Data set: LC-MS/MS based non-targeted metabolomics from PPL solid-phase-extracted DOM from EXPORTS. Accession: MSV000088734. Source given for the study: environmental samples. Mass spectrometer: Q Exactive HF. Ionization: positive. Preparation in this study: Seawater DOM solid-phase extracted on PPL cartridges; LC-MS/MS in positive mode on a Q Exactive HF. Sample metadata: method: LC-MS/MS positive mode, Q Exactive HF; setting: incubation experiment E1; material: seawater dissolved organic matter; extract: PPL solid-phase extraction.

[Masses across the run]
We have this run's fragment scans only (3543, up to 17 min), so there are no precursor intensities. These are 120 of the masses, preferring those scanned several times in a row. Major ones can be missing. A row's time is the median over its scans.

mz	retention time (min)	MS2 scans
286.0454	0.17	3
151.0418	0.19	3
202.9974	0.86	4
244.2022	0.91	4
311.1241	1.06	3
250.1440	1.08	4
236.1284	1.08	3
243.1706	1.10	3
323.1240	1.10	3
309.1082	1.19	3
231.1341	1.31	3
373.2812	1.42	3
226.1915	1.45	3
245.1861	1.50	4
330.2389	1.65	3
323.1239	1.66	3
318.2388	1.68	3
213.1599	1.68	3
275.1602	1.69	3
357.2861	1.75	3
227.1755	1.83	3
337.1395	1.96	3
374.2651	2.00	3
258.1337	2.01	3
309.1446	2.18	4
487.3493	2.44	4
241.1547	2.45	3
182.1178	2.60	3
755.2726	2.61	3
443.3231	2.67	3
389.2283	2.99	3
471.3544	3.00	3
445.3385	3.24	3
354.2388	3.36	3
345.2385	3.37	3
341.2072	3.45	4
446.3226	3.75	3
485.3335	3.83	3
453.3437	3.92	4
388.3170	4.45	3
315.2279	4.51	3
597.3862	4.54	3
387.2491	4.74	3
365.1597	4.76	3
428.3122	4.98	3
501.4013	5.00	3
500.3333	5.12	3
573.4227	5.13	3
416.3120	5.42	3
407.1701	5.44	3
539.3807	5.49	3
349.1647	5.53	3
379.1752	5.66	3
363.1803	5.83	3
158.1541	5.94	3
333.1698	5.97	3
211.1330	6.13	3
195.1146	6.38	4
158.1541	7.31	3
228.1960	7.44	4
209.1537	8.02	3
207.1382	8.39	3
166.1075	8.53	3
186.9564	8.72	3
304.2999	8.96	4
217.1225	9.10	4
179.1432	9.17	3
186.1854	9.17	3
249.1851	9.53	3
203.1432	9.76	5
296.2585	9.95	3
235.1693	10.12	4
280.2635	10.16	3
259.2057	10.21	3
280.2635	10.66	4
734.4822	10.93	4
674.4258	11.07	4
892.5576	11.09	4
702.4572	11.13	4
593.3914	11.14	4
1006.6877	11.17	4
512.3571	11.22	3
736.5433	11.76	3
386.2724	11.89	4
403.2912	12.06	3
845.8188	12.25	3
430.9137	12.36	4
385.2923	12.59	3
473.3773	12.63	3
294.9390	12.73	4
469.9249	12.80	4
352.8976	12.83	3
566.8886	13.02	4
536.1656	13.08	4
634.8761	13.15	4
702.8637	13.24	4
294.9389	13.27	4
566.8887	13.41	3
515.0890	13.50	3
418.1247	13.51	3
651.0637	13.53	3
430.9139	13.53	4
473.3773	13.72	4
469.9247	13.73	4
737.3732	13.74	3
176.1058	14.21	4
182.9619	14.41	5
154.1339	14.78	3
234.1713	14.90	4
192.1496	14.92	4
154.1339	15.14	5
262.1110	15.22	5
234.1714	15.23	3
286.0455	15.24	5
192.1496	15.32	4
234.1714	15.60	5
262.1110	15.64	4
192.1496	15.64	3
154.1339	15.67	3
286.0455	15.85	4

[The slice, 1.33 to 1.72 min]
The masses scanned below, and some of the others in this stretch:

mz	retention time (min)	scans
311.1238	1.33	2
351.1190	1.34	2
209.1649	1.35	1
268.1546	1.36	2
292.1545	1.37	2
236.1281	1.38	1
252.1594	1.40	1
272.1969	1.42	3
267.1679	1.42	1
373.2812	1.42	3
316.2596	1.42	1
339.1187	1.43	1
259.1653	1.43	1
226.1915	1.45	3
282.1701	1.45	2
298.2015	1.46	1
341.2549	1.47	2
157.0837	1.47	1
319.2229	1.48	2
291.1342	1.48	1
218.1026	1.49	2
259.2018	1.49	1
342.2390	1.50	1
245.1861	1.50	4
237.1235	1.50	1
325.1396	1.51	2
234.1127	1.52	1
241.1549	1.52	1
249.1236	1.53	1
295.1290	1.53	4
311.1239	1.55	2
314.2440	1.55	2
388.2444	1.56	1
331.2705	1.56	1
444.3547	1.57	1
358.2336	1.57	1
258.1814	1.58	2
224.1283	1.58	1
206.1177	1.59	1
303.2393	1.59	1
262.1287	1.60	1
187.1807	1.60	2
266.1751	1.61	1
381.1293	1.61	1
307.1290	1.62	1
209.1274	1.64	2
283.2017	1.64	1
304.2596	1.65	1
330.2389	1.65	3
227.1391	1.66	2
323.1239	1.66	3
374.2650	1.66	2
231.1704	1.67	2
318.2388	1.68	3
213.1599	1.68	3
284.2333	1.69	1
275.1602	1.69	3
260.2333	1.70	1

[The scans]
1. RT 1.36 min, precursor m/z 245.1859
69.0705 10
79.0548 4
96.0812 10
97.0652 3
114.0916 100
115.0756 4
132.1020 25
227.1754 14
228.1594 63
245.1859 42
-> Mass differences fit NH3 to 228.1594, H2O to 227.1754. Assigned product ions: 228.1594 C12H22NO3+, 114.0916 C6H12NO+. [M+H]+ of C12H24N2O3, probably N-(6-aminohexanoyl)-6-aminohexanoic acid, NCCCCCC(=O)NCCCCCC(=O)O. Likely class: Fatty Acyls.
Ranked candidates for C12H24N2O3 [M+H]+: 74% N-(6-aminohexanoyl)-6-aminohexanoic acid, NCCCCCC(=O)NCCCCCC(=O)O | 26% none of these

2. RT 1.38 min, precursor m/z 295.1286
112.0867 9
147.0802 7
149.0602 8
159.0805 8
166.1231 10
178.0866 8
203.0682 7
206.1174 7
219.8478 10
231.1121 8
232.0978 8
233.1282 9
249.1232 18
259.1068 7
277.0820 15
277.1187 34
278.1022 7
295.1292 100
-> Mass differences fit NH3 to 278.1022, H2O to 277.1187, CH2O2 to 249.1232, CH2O2 + H2O to 231.1121. Best ion formula, uncertain: C14H19N2O5+.

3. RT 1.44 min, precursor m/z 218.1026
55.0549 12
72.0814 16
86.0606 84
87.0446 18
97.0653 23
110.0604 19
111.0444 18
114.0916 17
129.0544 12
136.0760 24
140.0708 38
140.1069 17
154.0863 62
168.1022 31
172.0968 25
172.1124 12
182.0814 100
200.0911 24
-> Peaks explained: 182.0814 C9H12NO3+, 172.0968 C8H14NO3+, 154.0863 C8H12NO2+, 140.0708 C7H10NO2+, 136.0760 C8H10NO+, 86.0606 C4H8NO+. Ion C9H16NO5+, likely [M+H]+ of C9H15NO5; structure open.

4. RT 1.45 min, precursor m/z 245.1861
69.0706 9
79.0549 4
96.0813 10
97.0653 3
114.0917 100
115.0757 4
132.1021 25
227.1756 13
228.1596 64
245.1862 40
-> Mass differences fit NH3 to 228.1596, H2O to 227.1756. Assigned product ions: 228.1596 C12H22NO3+, 227.1756 C12H23N2O2+, 132.1021 C6H14NO2+, 114.0917 C6H12NO+, 96.0813 C6H10N+, 69.0706 C5H9+. [M+H]+ of C12H24N2O3, probably N-(6-aminohexanoyl)-6-aminohexanoic acid, NCCCCCC(=O)NCCCCCC(=O)O.
Ranked candidates for C12H24N2O3 [M+H]+: 74% N-(6-aminohexanoyl)-6-aminohexanoic acid, NCCCCCC(=O)NCCCCCC(=O)O | 26% none of these

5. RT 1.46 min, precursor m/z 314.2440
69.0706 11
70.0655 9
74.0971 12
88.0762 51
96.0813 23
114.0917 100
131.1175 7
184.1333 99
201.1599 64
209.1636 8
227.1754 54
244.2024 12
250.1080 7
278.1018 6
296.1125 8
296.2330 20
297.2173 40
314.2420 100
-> Mass differences fit NH3 to 297.2173. Ranked ion formulas (unconfirmed): C16H32N3O3+ 0.96. The first would be C16H31N3O3 as [M+H]+. Assuming C16H32N3O3+: fragment formulas: 227.1754 C12H23N2O2+, 201.1599 C10H21N2O2+, 184.1333 C10H18NO2+, 114.0917 C6H12NO+.

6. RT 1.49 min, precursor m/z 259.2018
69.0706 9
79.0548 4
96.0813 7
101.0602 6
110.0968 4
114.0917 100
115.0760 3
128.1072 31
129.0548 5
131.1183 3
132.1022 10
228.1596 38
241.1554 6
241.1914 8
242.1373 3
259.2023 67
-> Fragment formulas: 228.1596 C12H22NO3+, 114.0917 C6H12NO+. Ion C13H27N2O3+, likely [M+H]+ of C13H26N2O3; structure open. Likely class: Fatty Acyls.

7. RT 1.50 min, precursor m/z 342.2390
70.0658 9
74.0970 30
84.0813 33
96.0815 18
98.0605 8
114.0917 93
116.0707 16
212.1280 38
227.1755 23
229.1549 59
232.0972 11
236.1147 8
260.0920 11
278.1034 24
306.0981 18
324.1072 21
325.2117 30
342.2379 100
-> Ion C17H32N3O4+, likely [M+H]+ of C17H31N3O4; structure open.

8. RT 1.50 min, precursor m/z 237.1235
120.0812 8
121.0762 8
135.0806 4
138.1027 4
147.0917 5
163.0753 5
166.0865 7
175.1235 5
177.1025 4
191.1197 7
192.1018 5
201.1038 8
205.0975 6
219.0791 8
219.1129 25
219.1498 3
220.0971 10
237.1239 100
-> Assigned ions: 220.0971 C12H14NO3+, 219.1129 C12H15N2O2+, 120.0812 C8H10N+. The ion is C12H17N2O3+.

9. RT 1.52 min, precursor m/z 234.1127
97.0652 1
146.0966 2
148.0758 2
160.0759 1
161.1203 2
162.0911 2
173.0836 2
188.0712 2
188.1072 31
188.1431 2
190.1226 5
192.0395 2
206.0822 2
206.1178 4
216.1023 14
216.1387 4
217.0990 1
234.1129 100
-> Fragments: 216.1023 C13H14NO2+, 190.1226 C12H16NO+, 188.1072 C12H14NO+. The ion is C13H16NO3+.

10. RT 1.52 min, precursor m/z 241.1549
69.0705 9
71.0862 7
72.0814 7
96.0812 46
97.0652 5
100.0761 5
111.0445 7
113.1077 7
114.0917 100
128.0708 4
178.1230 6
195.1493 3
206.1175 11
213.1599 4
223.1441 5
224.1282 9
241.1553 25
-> Fragments: 224.1282 C12H18NO3+, 206.1175 C12H16NO2+, 114.0917 C6H12NO+, 96.0812 C6H10N+. The ion is C12H21N2O3+. Possibly formed in the source.

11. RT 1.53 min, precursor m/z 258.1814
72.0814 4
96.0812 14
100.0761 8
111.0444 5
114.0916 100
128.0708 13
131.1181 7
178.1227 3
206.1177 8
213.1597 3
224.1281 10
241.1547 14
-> Assigned product ions: 114.0916 C6H12NO+, 96.0812 C6H10N+. The ion is C12H24N3O3+. Likely class: Fatty Acyls.

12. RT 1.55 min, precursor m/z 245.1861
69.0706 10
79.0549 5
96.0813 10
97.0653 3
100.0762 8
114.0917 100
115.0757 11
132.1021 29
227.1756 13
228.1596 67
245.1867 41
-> Mass differences fit NH3 to 228.1596, H2O to 227.1756. Peaks explained: 228.1596 C12H22NO3+, 227.1756 C12H23N2O2+, 132.1021 C6H14NO2+, 115.0757 C6H11O2+, 114.0917 C6H12NO+, 96.0813 C6H10N+. [M+H]+ of C12H24N2O3, probably N-(6-aminohexanoyl)-6-aminohexanoic acid, NCCCCCC(=O)NCCCCCC(=O)O. Likely class: Fatty Acyls.
Ranked candidates for C12H24N2O3 [M+H]+: 74% N-(6-aminohexanoyl)-6-aminohexanoic acid, NCCCCCC(=O)NCCCCCC(=O)O | 26% none of these

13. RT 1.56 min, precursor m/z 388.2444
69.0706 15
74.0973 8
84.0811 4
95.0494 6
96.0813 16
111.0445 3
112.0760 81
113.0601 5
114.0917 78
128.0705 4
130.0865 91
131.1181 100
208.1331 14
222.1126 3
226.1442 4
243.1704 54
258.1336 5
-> Assigned ions: 131.1181 C6H15N2O+, 130.0865 C6H12NO2+, 114.0917 C6H12NO+, 112.0760 C6H10NO+. Best ion formula, uncertain: C18H34N3O6+.

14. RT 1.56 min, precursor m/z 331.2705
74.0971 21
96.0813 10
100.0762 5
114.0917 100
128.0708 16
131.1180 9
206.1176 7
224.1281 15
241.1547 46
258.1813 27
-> The ion is C16H35N4O3+. Another ion of the same compound would help confirm this.

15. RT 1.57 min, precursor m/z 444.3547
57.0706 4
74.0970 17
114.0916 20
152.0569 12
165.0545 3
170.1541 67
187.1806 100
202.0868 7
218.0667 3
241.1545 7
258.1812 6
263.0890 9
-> Low-mass fragments fit 170.1541 C10H20NO+, 114.0916 C6H12NO+, 74.0970 C4H12N+.

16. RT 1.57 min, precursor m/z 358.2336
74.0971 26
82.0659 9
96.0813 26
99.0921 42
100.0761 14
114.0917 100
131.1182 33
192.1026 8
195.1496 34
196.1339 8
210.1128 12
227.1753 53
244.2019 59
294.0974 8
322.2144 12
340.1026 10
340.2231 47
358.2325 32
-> Mass differences fit H2O to 340.2231, 2 H2O to 322.2144. Assigned product ions: 244.2019 C12H26N3O2+, 227.1753 C12H23N2O2+, 114.0917 C6H12NO+, 99.0921 C5H11N2+. Ion C17H32N3O5+, likely [M+H]+ of C17H31N3O5; structure open.

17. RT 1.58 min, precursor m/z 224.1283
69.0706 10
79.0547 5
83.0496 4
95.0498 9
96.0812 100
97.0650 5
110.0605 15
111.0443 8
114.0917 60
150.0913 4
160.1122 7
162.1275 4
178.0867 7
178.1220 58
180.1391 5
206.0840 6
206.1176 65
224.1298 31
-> Fragment formulas: 206.1176 C12H16NO2+, 114.0917 C6H12NO+, 96.0812 C6H10N+. The ion is C12H18NO3+.

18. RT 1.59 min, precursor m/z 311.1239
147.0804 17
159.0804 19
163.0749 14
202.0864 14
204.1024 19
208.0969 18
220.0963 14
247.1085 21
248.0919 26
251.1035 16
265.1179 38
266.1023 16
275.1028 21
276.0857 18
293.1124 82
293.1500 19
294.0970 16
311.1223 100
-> Mass differences fit 2 H2O to 275.1028, CH3NO to 266.1023, C2H4O2 to 251.1035, CH2O2 + H2O to 247.1085.

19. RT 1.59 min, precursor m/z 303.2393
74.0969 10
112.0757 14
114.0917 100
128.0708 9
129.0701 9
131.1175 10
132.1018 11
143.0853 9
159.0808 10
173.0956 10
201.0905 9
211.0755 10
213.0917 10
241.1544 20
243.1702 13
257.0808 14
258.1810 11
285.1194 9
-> Low-mass fragments fit 128.0708 C6H10NO2+, 114.0917 C6H12NO+, 112.0757 C6H10NO+, 74.0969 C4H12N+.

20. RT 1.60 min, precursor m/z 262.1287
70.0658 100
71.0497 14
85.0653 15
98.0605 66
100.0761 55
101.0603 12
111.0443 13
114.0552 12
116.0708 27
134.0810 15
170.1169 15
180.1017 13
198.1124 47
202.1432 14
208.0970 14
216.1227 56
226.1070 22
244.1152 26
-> Fragment formulas: 198.1124 C10H16NO3+, 116.0708 C5H10NO2+, 100.0761 C5H10NO+, 98.0605 C5H8NO+, 85.0653 C5H9O+, 70.0658 C4H8N+. Ion C11H20NO6+, likely [M+H]+ of C11H19NO6; structure open. Likely class: Carboxylic acids and derivatives.

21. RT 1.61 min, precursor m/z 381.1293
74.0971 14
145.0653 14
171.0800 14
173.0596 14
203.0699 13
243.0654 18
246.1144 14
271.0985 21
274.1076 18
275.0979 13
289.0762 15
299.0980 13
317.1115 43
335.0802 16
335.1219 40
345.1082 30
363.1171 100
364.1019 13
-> Mass differences fit 2 H2O to 345.1082. Low-mass fragments fit 74.0971 C4H12N+.

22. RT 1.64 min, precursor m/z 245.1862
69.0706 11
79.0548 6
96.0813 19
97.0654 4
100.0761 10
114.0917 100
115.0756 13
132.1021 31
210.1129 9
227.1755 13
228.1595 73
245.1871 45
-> Mass differences fit NH3 to 228.1595, H2O to 227.1755. Fragment formulas: 228.1595 C12H22NO3+, 227.1755 C12H23N2O2+, 132.1021 C6H14NO2+, 115.0756 C6H11O2+, 114.0917 C6H12NO+, 96.0813 C6H10N+. [M+H]+ of C12H24N2O3, probably N-(6-aminohexanoyl)-6-aminohexanoic acid, NCCCCCC(=O)NCCCCCC(=O)O. Likely class: Fatty Acyls.
Ranked candidates for C12H24N2O3 [M+H]+: 73% N-(6-aminohexanoyl)-6-aminohexanoic acid, NCCCCCC(=O)NCCCCCC(=O)O | 27% none of these

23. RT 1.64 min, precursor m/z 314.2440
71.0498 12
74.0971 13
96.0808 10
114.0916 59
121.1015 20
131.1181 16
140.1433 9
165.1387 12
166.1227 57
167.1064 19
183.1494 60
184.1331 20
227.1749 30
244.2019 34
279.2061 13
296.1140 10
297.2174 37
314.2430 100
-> Mass differences fit NH3 to 297.2174. Low-mass fragments fit 131.1181 C6H15N2O+, 121.1015 C9H13+, 114.0916 C6H12NO+, 74.0971 C4H12N+, 71.0498 C4H7O+.

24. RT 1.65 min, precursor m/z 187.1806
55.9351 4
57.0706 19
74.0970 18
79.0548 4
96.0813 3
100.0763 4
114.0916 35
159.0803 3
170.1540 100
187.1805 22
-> Assigned product ions: 170.1540 C10H20NO+, 114.0916 C6H12NO+. Ion C10H23N2O+, likely [M+H]+ of C10H22N2O; structure open.

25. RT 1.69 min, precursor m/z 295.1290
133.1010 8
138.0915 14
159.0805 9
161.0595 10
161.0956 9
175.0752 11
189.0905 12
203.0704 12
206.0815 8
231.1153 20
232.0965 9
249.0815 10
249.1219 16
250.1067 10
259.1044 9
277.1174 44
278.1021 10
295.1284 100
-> Assigned product ions: 203.0704 C12H11O3+, 138.0915 C8H12NO+. Best ion formula, uncertain: C14H19N2O5+.

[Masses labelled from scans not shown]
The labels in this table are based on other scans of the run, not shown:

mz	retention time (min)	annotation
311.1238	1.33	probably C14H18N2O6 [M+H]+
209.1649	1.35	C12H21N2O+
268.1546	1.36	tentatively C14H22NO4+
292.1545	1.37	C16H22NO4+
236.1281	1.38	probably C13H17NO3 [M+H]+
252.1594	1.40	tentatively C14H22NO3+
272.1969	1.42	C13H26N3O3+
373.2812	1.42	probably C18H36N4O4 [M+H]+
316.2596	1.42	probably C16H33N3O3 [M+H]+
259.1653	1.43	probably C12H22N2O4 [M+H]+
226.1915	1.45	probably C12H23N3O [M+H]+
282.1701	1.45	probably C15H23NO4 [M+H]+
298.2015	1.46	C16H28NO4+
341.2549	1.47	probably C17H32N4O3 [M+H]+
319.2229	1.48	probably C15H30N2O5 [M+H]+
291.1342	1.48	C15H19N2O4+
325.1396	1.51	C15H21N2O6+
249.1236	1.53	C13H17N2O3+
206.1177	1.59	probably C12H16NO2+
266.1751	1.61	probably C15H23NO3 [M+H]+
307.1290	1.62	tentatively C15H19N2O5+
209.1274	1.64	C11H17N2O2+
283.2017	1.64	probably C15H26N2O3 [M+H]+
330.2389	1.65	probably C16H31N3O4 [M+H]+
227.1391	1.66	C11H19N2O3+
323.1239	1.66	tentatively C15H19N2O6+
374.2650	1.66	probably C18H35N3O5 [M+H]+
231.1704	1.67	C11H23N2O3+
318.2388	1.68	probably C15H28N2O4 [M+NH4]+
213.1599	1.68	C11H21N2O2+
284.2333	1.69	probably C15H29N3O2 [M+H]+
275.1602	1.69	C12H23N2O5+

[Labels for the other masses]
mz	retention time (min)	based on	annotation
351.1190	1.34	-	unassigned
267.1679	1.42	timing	probably [M+Na]+ of the molecule that gives 245.1861 (likely N-(6-aminohexanoyl)-6-aminohexanoic acid), usually a lab contaminant
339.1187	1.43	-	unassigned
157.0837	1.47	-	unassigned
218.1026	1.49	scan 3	probably C9H15NO5 [M+H]+
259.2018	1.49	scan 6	probably C13H26N2O3 [M+H]+
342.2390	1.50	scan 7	probably C17H31N3O4 [M+H]+
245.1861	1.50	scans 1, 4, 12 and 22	likely N-(6-aminohexanoyl)-6-aminohexanoic acid, C12H24N2O3 [M+H]+, usually a lab contaminant
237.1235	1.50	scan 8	C12H17N2O3+
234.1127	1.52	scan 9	C13H16NO3+
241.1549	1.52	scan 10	C12H21N2O3+
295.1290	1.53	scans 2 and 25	tentatively C14H19N2O5+
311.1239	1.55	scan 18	unassigned
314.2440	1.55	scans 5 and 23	unassigned
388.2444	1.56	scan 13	tentatively C18H34N3O6+
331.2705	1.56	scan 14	probably C16H35N4O3+
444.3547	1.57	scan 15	unassigned
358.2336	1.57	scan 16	probably C17H31N3O5 [M+H]+
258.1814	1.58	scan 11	C12H24N3O3+
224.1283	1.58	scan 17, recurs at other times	C12H18NO3+ (perhaps background, or a peak's tail)
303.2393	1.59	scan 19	unassigned
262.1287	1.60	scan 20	probably C11H19NO6 [M+H]+
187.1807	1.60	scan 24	probably C10H22N2O [M+H]+
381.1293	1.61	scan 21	unassigned
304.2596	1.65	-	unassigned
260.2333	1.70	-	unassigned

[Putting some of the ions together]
- At 1.50 min, 2 masses probably come from one molecule, likely N-(6-aminohexanoyl)-6-aminohexanoic acid (C12H24N2O3), usually a lab contaminant: 245.1861 [M+H]+ and 267.1679 [M+Na]+.